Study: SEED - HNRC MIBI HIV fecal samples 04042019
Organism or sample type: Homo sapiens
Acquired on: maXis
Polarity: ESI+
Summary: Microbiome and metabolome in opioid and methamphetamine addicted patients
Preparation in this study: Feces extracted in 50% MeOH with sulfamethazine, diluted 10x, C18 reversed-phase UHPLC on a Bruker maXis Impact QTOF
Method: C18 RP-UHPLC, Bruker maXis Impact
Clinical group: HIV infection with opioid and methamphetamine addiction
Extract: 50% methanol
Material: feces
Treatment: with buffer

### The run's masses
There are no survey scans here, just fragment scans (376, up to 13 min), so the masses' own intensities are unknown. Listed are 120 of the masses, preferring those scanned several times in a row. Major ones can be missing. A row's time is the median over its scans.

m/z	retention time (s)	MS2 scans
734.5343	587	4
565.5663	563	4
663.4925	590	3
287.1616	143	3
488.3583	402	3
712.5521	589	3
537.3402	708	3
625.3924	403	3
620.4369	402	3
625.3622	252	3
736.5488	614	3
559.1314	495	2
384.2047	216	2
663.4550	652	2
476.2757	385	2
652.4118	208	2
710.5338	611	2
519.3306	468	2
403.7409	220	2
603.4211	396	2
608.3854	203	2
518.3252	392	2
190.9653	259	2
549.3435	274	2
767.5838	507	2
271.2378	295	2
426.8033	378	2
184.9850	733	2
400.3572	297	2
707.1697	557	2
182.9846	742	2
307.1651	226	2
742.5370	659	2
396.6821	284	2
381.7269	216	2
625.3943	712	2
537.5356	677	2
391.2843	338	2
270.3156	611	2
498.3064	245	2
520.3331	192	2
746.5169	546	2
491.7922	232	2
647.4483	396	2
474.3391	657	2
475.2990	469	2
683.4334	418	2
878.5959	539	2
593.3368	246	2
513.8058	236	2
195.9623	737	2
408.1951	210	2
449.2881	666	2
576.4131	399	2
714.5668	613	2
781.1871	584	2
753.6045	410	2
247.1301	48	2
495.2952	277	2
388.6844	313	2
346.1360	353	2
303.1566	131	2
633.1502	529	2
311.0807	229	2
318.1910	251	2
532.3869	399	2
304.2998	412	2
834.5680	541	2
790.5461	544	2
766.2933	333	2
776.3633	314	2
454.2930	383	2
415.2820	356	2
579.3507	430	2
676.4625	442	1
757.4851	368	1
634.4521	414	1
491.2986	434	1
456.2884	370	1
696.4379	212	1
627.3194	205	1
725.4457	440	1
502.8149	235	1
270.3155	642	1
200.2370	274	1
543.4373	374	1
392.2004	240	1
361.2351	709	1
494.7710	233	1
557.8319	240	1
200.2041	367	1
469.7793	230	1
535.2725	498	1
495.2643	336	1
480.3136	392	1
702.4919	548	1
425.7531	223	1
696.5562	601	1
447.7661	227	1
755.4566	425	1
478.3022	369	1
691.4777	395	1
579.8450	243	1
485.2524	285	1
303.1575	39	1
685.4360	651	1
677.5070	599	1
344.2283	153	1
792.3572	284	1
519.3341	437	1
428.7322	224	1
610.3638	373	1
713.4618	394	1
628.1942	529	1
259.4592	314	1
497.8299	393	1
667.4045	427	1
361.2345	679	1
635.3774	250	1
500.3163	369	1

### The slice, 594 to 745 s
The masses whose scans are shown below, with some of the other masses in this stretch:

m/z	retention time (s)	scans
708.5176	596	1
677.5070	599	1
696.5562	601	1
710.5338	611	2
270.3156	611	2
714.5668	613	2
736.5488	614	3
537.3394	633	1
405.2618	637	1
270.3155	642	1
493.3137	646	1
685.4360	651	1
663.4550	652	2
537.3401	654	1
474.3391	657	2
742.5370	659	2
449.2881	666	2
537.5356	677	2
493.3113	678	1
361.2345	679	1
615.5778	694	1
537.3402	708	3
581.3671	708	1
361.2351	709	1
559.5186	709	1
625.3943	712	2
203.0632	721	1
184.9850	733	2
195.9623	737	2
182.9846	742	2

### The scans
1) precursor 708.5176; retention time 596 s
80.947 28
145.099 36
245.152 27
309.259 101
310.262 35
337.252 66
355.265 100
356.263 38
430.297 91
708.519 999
Ion formula C42H71NNaO6+; adduct and structure open. Another ion of the same compound would help confirm this.

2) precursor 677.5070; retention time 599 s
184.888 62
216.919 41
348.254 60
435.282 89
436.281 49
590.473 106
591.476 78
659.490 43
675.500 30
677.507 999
Ion formula C37H70N2NaO7+; adduct and structure open. This scan alone may not settle the call.

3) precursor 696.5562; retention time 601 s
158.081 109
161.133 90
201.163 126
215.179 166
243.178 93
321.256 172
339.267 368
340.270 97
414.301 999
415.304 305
Ion formula probably C44H74NO5+.

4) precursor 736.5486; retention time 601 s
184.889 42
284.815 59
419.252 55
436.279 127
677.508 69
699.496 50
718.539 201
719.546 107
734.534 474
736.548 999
Ion formula probably C44H75NNaO6+. This scan alone may not settle the call.

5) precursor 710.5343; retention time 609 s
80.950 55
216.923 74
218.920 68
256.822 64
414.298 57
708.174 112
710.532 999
Ion formula probably C44H72NO6+. This scan alone may not settle the call.

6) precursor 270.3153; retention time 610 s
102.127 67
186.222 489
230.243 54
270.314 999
Ion formula C18H40N+; adduct and structure open.

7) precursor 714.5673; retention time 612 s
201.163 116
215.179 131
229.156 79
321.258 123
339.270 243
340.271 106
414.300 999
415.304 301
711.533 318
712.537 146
Ion formula C44H76NO6+; adduct and structure open. This scan alone may not settle the call.

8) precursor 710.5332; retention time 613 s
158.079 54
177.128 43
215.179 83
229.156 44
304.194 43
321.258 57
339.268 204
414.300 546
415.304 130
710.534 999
Ion formula probably C44H72NO6+.
Assigned peaks: 177.128 C12H17O+; 215.179 C16H23+; 339.268 C24H35O+; 414.300 C26H40NO3+; 710.534 precursor
Possible structures for C44H71NO6 [M+H]+ (probability): CCC=CCC=CCC=CCCCCCCCC(=O)OC1CCC2(C)C(CCC3C2CC(O)C2(C)C(C(C)CCC(=O)NCC(=O)O)CCC32)C1 25%; other 75%

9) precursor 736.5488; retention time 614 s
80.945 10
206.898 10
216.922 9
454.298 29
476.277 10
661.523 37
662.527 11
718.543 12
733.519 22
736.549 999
Ion formula probably C44H75NNaO6+.

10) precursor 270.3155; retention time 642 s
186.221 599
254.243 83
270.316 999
Ion formula C18H40N+; adduct and structure open.
Assigned peaks: 186.221 C12H28N+; 270.316 precursor

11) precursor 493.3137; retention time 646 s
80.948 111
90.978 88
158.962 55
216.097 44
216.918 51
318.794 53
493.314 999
Ion formula probably C26H46NaO7+. Another ion of the same compound would help confirm this.

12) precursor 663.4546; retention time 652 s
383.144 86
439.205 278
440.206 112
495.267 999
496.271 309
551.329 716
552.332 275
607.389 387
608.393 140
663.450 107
Likely Tris(2,4-di-tert-butylphenyl)phosphate, CC(C)(C)c1ccc(OP(=O)(Oc2ccc(C(C)(C)C)cc2C(C)(C)C)Oc2ccc(C(C)(C)C)cc2C(C)(C)C)c(C(C)(C)C)c1 (C42H63O4P, [M+H]+).

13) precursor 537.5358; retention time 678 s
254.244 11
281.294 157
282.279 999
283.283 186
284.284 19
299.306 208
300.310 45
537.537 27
[M+H]+ of C34H68N2O2; a weak lead is N-[2-(hexadecanoylamino)ethyl]hexadecanamide, CCCCCCCCCCCCCCCC(=O)NCCNC(=O)CCCCCCCCCCCCCCC or something close to it. Class: Fatty Acyls.
Assigned peaks: 281.294 C18H37N2+; 282.279 C18H36NO+; 537.537 precursor

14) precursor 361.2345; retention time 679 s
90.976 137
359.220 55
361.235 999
Ion formula probably C20H34NaO4+. This scan alone may not settle the call.

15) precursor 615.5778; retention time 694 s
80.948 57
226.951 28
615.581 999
Likely inorganic or metal-containing ion. This scan alone may not settle the call.

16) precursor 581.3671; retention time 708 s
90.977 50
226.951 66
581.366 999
Ion formula probably C30H54NaO9+. Another ion of the same compound would help confirm this.

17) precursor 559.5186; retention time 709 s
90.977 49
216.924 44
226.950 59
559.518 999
Likely inorganic or metal-containing ion. This scan alone may not settle the call.

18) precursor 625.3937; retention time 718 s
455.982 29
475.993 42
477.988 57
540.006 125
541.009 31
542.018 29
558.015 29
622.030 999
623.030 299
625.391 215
Ion formula probably C32H58NaO10+. Another ion of the same compound would help confirm this. Some main peaks are unassigned, so the spectrum may be mixed.

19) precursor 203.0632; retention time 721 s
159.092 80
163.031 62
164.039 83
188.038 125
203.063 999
Ion formula probably C11H11N2S+. This scan alone may not settle the call.

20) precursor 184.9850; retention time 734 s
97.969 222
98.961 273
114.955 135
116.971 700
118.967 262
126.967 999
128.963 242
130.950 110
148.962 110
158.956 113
Likely inorganic or metal-containing ion.

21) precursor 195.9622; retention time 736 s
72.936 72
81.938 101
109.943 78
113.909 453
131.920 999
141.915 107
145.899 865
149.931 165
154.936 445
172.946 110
Likely inorganic or metal-containing ion.

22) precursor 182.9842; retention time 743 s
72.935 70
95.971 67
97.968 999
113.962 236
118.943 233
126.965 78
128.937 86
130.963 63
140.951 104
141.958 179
Likely inorganic or metal-containing ion.

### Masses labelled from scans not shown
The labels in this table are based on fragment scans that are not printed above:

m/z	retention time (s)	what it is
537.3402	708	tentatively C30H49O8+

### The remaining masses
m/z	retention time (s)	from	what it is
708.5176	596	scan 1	probably C42H71NNaO6+
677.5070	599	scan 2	probably C37H70N2NaO7+
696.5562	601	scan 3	tentatively C44H74NO5+
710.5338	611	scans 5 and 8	tentatively C44H72NO6+
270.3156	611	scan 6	probably C18H40N+
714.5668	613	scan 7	probably C44H76NO6+
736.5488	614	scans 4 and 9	tentatively C44H75NNaO6+
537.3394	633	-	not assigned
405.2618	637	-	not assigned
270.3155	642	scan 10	C18H40N+
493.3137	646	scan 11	tentatively C26H46NaO7+
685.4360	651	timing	probably [M+Na]+ of the molecule that gives 663.4550 (likely Tris(2,4-di-tert-butylphenyl)phosphate), usually a lab contaminant
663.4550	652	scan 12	likely Tris(2,4-di-tert-butylphenyl)phosphate, C42H63O4P [M+H]+, usually a lab contaminant
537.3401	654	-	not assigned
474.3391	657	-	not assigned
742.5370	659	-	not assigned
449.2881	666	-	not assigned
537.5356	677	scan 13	tentatively N-[2-(hexadecanoylamino)ethyl]hexadecanamide or an isomer, C34H68N2O2 [M+H]+, usually a lab contaminant
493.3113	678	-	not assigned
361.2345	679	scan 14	tentatively C20H34NaO4+
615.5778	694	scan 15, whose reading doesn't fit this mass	not assigned
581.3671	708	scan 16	tentatively C30H54NaO9+
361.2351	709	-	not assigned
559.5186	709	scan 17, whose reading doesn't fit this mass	not assigned
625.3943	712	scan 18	tentatively C32H58NaO10+ (the spectrum may be mixed)
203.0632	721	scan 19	tentatively C11H11N2S+
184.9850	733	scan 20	probably an inorganic or metal-containing ion
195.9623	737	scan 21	probably an inorganic or metal-containing ion
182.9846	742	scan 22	probably an inorganic or metal-containing ion

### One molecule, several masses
- At 652 s, 2 masses probably come from one molecule, likely Tris(2,4-di-tert-butylphenyl)phosphate (C42H63O4P), usually a lab contaminant: 663.4550 [M+H]+ and 685.4360 [M+Na]+.